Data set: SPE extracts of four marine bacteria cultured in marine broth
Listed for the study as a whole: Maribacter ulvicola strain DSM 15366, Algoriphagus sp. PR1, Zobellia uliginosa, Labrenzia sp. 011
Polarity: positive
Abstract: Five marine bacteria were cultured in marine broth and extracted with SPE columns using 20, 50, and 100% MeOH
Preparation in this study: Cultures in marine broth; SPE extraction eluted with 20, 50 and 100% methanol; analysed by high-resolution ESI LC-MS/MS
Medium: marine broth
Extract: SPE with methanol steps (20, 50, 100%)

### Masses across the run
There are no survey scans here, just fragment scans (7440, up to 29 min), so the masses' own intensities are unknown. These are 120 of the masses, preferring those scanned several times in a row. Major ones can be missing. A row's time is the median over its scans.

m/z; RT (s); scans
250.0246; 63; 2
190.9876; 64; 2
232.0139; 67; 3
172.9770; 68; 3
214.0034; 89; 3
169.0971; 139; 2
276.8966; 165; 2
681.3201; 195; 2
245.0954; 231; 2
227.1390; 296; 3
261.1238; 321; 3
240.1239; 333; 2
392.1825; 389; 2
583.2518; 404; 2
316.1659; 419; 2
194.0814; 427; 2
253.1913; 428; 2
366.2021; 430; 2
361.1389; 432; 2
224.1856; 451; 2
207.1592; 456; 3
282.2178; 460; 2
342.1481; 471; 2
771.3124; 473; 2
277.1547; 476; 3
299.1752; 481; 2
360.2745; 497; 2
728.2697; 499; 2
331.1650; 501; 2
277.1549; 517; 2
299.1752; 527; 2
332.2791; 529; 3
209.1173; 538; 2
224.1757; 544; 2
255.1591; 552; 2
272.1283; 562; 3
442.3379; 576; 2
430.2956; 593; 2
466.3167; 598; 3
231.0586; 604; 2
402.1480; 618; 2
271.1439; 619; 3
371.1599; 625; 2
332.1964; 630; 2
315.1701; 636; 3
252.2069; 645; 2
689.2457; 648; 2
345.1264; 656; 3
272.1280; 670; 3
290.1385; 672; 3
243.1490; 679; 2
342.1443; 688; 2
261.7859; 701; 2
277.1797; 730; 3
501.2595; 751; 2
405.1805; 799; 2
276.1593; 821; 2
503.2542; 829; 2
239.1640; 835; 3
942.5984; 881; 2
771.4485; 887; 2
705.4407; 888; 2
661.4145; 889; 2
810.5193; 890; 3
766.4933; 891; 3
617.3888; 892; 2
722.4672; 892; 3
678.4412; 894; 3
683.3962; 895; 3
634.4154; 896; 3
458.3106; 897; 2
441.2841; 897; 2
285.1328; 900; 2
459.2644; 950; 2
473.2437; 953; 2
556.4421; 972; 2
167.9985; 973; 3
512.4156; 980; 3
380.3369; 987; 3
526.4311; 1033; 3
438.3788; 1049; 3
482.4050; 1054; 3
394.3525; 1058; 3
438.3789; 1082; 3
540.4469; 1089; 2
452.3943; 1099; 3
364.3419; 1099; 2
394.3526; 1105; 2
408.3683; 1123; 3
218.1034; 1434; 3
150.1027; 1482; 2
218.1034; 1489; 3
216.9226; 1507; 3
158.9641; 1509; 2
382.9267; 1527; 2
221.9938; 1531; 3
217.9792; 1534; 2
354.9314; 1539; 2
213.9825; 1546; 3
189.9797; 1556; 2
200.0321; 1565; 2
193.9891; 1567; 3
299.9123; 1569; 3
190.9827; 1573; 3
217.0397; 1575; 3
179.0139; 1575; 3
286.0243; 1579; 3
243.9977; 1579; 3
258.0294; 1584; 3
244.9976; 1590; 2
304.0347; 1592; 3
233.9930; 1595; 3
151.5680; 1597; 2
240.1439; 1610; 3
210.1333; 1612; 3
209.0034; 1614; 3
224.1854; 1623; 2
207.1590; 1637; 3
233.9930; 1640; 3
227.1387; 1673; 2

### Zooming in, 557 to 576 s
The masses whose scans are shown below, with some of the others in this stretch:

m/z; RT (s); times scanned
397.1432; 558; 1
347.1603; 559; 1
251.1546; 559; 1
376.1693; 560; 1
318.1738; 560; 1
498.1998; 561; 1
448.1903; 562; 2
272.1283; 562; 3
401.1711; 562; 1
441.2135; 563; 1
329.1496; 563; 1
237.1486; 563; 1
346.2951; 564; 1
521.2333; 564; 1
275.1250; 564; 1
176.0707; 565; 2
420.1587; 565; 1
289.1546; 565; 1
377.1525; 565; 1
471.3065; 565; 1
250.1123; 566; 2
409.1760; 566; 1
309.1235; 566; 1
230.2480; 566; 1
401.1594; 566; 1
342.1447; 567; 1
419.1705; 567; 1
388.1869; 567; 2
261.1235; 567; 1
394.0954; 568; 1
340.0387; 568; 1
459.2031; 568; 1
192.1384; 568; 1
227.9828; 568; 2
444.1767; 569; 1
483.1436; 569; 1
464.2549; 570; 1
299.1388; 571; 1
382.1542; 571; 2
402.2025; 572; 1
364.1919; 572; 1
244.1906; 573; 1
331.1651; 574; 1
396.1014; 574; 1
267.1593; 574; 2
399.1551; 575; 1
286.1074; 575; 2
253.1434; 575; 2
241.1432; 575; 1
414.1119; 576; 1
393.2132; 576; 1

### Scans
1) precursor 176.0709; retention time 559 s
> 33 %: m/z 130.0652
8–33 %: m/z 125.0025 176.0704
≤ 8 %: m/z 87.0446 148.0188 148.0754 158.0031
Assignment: C10H10NO2+; most likely C10H9NO2 as [M+H]+. No structure assigned. (p = 0.93). Likely class: Indoles and derivatives.
Fragment ions:
176.0704 C10H10NO2+ precursor
148.0754 C9H10NO+ (CO lost)
130.0652 C9H8N+ (CH2O2 lost)
87.0446 C4H7O2+ (C6H3N lost)

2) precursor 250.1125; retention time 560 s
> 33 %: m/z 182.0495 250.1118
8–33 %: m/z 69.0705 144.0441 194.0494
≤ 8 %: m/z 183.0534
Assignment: Tentatively N-(3-methylbut-2-enyl)-2-methylsulfanyl-7H-purin-6-amine, CSc1nc(NCC=C(C)C)c2[nH]cnc2n1 (C11H15N5S, [M+H]+). (p = 0.62).
Fragment ions:
250.1118 C11H16N5S+ precursor
194.0494 C7H8N5S+ (C4H8 lost)
182.0495 C6H8N5S+ (C5H8 lost)
69.0705 C5H9+
Possible structures for C11H15N5S [M+H]+ (probability):
62% N-(3-methylbut-2-enyl)-2-methylsulfanyl-7H-purin-6-amine, CSc1nc(NCC=C(C)C)c2[nH]cnc2n1
38% other

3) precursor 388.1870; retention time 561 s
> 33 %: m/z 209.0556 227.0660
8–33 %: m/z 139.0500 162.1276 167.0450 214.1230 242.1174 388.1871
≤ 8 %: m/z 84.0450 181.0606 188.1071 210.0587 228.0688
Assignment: C20H26N3O5+; most likely C20H25N3O5 as [M+H]+. No structure assigned. (p = 0.77).
Fragment ions:
388.1871 C20H26N3O5+ precursor
242.1174 C15H16NO2+
227.0660 C9H11N2O5+
214.1230 C14H16NO+
209.0556 C9H9N2O4+
188.1071 C12H14NO+
181.0606 C8H9N2O3+
167.0450 C7H7N2O3+
162.1276 C11H16N+
139.0500 C6H7N2O2+
84.0450 C4H6NO+

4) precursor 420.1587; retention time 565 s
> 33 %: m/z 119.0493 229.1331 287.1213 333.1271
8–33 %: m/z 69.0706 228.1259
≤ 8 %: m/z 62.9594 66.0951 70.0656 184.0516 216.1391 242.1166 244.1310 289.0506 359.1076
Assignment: Formula candidates: C20H26N3O5S+, score 0.65. The first would be C20H25N3O5S as [M+H]+. Assuming C20H26N3O5S+: peaks explained: 359.1076 C18H19N2O4S+, 333.1271 C17H21N2O3S+, 287.1213 C16H19N2OS+, 229.1331 C14H17N2O+, 216.1391 C14H18NO+, 119.0493 C8H7O+, 70.0656 C4H8N+, 69.0706 C5H9+.

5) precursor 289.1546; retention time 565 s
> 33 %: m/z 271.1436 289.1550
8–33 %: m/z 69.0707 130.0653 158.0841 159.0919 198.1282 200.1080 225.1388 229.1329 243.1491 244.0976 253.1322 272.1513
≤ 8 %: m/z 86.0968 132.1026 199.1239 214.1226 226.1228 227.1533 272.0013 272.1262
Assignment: C16H21N2O3+; most likely C16H20N2O3 as [M+H]+. No structure assigned. (p = 0.96).
Fragment ions:
289.1550 C16H21N2O3+ precursor
272.1513 C16H20N2O2+•
271.1436 C16H19N2O2+ (H2O lost)
253.1322 C16H17N2O+ (2 H2O lost)
244.0976 C14H14NO3+ (C2H7N lost)
243.1491 C15H19N2O+ (CH2O2 lost)
229.1329 C14H17N2O+ (C2H4O2 lost)
227.1533 C15H19N2+ (CH2O3 lost)
226.1228 C15H16NO+ (CH5NO2 lost)
225.1388 C15H17N2+ (CH2O2 + H2O lost)
214.1226 C14H16NO+ (C2H5NO2 lost)
200.1080 C13H14NO+ (C3H7NO2 lost)
199.1239 C13H15N2+ (C3H6O3 lost)
198.1282 C14H16N+ (C2H5NO3 lost)
159.0919 C10H11N2+
158.0841 C10H10N2+•
132.1026 C6H14NO2+
130.0653 C9H8N+
86.0968 C5H12N+
69.0707 C5H9+

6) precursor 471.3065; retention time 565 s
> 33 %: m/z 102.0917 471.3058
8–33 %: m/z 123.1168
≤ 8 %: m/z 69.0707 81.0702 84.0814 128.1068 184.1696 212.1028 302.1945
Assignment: Tentative composition C24H43N2O7+. (p = 0.80).
Fragment ions:
471.3058 C24H43N2O7+ precursor
123.1168 C9H15+
102.0917 C5H12NO+

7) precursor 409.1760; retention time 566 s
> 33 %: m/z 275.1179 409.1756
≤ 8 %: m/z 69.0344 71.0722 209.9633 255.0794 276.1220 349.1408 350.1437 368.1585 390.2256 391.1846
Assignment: Tentative composition C23H25N2O5+. (p = 0.68).
Fragment ions:
409.1756 C23H25N2O5+ precursor
275.1179 C18H15N2O+

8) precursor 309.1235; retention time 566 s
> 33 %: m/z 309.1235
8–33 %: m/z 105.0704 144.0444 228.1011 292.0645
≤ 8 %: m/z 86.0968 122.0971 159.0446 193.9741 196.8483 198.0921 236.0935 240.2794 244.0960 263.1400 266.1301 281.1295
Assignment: C18H17N2O3+; most likely C18H16N2O3 as [M+H]+. No structure assigned. (p = 0.72).
Fragment ions:
309.1235 C18H17N2O3+ precursor
281.1295 C17H17N2O2+ (CO lost)
244.0960 C14H14NO3+ (C4H3N lost)
236.0935 C15H12N2O+•
228.1011 C14H14NO2+ (C4H3NO lost)
198.0921 C13H12NO+
159.0446 C10H7O2+
144.0444 C9H6NO+
122.0971 C8H12N+
105.0704 C8H9+
Possible structures for C18H16N2O3 [M+H]+ (probability):
27% CC(NC(=O)C(C#N)=Cc1ccc(O)c(O)c1)c1ccccc1
4% CC(NC(=O)c1c(O)c2ccccc2[nH]c1=O)c1ccccc1
69% other

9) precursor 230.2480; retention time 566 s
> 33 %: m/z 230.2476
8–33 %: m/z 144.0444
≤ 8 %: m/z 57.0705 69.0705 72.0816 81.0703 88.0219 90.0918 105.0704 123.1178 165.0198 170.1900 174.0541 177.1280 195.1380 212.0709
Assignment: Tentative composition C14H32NO+.

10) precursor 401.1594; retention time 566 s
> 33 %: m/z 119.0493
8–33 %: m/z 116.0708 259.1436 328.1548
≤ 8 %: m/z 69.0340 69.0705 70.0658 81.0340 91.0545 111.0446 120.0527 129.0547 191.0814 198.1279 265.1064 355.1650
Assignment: C22H25O7+; most likely C22H24O7 as [M+H]+. No structure assigned. (p = 0.90). Likely class: Benzene and substituted derivatives.
Fragment ions:
265.1064 C14H17O5+
119.0493 C8H7O+
81.0340 C5H5O+

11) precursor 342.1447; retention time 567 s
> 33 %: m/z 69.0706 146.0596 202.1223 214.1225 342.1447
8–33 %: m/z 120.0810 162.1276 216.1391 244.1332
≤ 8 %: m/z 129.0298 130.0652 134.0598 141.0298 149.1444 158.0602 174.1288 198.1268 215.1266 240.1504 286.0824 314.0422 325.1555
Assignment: Tentative composition C18H20N3O4+. (p = 0.58).
Fragment ions:
342.1447 C18H20N3O4+ precursor
286.0824 C14H12N3O4+ (C4H8 lost)
244.1332 C15H18NO2+ (C3H2N2O2 lost)
240.1504 C15H18N3+
216.1391 C14H18NO+
214.1225 C14H16NO+
202.1223 C13H16NO+
198.1268 C14H16N+
162.1276 C11H16N+
146.0596 C9H8NO+
141.0298 C5H5N2O3+
134.0598 C8H8NO+
130.0652 C9H8N+
129.0298 C4H5N2O3+
120.0810 C8H10N+
69.0706 C5H9+

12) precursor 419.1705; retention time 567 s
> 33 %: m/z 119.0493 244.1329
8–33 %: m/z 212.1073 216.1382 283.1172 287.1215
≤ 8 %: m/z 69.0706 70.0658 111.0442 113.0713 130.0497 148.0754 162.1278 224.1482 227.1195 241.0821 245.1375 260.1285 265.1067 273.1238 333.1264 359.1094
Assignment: Tentative composition C22H27O8+. Another ion of the same compound would help confirm this.

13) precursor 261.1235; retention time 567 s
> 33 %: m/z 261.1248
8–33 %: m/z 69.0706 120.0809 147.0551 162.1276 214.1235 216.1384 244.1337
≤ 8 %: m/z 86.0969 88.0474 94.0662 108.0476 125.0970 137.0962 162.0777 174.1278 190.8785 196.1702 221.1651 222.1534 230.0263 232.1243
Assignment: C14H17N2O3+; most likely C14H16N2O3 as [M+H]+. No structure assigned. (p = 0.88).
Fragment ions:
261.1248 C14H17N2O3+ precursor
174.1278 C12H16N+ (C2HNO3 lost)
162.1276 C11H16N+ (C3HNO3 lost)
162.0777 C9H10N2O+•
147.0551 C8H7N2O+
137.0962 C9H13O+
125.0970 C8H13O+
120.0809 C8H10N+
86.0969 C5H12N+
69.0706 C5H9+
Possible structures for C14H16N2O3 [M+H]+ (probability):
38% Phetharbital, CCC1(CC)C(=O)NC(=O)N(c2ccccc2)C1=O
62% other

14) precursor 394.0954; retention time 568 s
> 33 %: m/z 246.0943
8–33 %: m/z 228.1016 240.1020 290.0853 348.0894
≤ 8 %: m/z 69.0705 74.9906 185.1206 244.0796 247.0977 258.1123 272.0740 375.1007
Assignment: Formula candidates: C18H20NO7S+, score 0.87. The first would be C18H19NO7S as [M+H]+. Assuming C18H20NO7S+: fragment formulas: 348.0894 C17H18NO5S+, 290.0853 C15H16NO3S+, 272.0740 C15H14NO2S+, 258.1123 C15H16NO3+, 246.0943 C14H16NOS+, 244.0796 C14H14NOS+, 240.1020 C15H14NO2+, 228.1016 C14H14NO2+, 74.9906 C2H3OS+, 69.0705 C5H9+. Precursor loses CH2O2 to 348.0894.

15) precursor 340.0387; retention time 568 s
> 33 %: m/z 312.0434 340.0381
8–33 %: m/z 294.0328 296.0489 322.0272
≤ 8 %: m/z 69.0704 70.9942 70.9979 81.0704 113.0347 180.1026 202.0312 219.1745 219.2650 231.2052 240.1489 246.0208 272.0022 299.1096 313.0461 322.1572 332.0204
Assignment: C16H10N3O4S+; most likely C16H9N3O4S as [M+H]+. No structure assigned. (p = 0.72).
Fragment ions:
340.0381 C16H10N3O4S+ precursor
312.0434 C15H10N3O3S+ (CO lost)
296.0489 C15H10N3O2S+ (CO2 lost)
294.0328 C15H8N3O2S+ (CH2O2 lost)
246.0208 C12H8NO3S+ (C4H2N2O lost)
70.9942 C3H3S+

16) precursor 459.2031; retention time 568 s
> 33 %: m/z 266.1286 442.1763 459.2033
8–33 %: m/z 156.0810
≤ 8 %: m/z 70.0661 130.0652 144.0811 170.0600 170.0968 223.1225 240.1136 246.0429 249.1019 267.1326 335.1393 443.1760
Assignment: Tentative composition C26H27N4O4+. (p = 0.64).
Fragment ions:
459.2033 C26H27N4O4+ precursor
442.1763 C26H24N3O4+ (NH3 lost)
335.1393 C20H19N2O3+
266.1286 C16H16N3O+
156.0810 C11H10N+
144.0811 C10H10N+
130.0652 C9H8N+

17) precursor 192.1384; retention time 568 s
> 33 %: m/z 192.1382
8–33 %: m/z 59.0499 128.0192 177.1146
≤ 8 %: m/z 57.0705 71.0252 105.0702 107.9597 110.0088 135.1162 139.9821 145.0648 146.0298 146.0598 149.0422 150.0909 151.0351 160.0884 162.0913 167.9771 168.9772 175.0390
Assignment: C12H18NO+; most likely C12H17NO as [M+H]+. No structure assigned. (p = 0.76).
Fragment ions:
192.1382 C12H18NO+ precursor
162.0913 C10H12NO+ (C2H6 lost)
150.0909 C9H12NO+ (C3H6 lost)
135.1162 C10H15+ (C2H3NO lost)
105.0702 C8H9+ (C4H9NO lost)
59.0499 C3H7O+
57.0705 C4H9+

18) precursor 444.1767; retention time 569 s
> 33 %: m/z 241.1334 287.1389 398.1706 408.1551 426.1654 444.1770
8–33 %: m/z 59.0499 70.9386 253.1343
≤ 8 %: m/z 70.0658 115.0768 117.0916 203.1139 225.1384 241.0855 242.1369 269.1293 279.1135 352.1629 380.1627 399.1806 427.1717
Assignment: C22H26N3O7+; most likely C22H25N3O7 as [M+H]+. No structure assigned. (p = 0.88).
Fragment ions:
444.1770 C22H26N3O7+ precursor
426.1654 C22H24N3O6+ (H2O lost)
408.1551 C22H22N3O5+ (2 H2O lost)
398.1706 C21H24N3O5+ (CH2O2 lost)
287.1389 C16H19N2O3+
279.1135 C17H15N2O2+
269.1293 C16H17N2O2+
253.1343 C16H17N2O+
241.1334 C15H17N2O+
241.0855 C15H13O3+
225.1384 C15H17N2+
117.0916 C6H13O2+
70.0658 C4H8N+
59.0499 C3H7O+

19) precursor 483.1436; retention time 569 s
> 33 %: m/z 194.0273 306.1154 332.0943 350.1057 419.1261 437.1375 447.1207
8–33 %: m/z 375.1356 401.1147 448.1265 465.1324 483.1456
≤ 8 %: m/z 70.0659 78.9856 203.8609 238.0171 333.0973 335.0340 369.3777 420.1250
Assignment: Formula candidates: C21H27N2O9S+, score 0.54. The first would be C21H26N2O9S as [M+H]+. Assuming C21H27N2O9S+: assigned product ions: 465.1324 C21H25N2O8S+, 447.1207 C21H23N2O7S+, 437.1375 C20H25N2O7S+, 419.1261 C20H23N2O6S+, 401.1147 C20H21N2O5S+, 375.1356 C19H23N2O4S+, 350.1057 C17H20NO5S+, 335.0340 C14H11N2O6S+, 332.0943 C17H18NO4S+, 306.1154 C16H20NO3S+, 238.0171 C10H8NO4S+, 194.0273 C9H8NO2S+, 70.0659 C4H8N+. Precursor loses 2 H2O to 447.1207, CH2O2 to 437.1375, CH2O2 + H2O to 419.1261.

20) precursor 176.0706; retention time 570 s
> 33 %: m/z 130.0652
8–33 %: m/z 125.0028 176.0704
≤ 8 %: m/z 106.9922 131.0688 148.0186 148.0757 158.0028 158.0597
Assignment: C10H10NO2+; most likely C10H9NO2 as [M+H]+. No structure assigned. (p = 0.98). Likely class: Indoles and derivatives.
Fragment ions:
176.0704 C10H10NO2+ precursor
148.0757 C9H10NO+ (CO lost)
130.0652 C9H8N+ (CH2O2 lost)
Possible structures for C10H9NO2 [M+H]+ (probability):
24% Indole-3-acetic acid, O=C(O)Cc1c[nH]c2ccccc12
76% other

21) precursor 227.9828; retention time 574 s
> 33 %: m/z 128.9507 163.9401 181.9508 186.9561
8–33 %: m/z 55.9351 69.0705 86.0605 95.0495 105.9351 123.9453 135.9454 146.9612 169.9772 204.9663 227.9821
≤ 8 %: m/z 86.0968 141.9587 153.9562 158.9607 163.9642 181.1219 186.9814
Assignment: Reads as inorganic or metal-containing ion. (p = 0.80)

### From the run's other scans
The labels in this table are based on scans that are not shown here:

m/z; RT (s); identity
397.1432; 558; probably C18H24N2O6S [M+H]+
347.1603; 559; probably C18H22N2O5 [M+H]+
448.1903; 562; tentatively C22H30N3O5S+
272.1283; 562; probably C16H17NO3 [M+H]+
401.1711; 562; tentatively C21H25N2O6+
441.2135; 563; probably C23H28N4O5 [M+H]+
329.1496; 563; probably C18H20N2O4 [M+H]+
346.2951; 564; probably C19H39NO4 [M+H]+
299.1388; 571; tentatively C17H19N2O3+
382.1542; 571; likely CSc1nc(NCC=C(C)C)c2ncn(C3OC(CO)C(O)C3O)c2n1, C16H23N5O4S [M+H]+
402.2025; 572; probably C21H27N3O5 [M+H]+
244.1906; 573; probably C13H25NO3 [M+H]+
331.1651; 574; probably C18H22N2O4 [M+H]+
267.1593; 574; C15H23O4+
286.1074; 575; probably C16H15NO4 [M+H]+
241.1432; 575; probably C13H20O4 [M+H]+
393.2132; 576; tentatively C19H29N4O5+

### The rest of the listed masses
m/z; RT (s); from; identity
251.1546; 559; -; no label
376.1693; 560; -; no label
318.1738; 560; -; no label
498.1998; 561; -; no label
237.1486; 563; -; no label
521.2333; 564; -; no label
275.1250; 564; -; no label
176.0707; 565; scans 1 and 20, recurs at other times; probably C10H9NO2 [M+H]+ (perhaps background, or a peak's tail)
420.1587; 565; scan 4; no label
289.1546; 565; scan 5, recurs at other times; probably C16H20N2O3 [M+H]+ (perhaps background, or a peak's tail)
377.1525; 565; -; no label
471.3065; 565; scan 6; tentatively C24H43N2O7+
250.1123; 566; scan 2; tentatively N-(3-methylbut-2-enyl)-2-methylsulfanyl-7H-purin-6-amine, C11H15N5S [M+H]+
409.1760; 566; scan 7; tentatively C23H25N2O5+
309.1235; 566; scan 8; probably C18H16N2O3 [M+H]+
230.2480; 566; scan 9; tentatively C14H32NO+
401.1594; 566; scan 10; probably C22H24O7 [M+H]+
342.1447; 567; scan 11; tentatively C18H20N3O4+
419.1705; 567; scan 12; tentatively C22H27O8+
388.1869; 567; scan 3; probably C20H25N3O5 [M+H]+
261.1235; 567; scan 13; probably C14H16N2O3 [M+H]+
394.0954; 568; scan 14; no label
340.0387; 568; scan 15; probably C16H9N3O4S [M+H]+
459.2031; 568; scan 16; tentatively C26H27N4O4+
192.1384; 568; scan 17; probably C12H17NO [M+H]+
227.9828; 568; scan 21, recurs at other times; probably an inorganic or metal-containing ion (perhaps background, or a peak's tail)
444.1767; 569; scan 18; probably C22H25N3O7 [M+H]+
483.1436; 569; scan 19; no label
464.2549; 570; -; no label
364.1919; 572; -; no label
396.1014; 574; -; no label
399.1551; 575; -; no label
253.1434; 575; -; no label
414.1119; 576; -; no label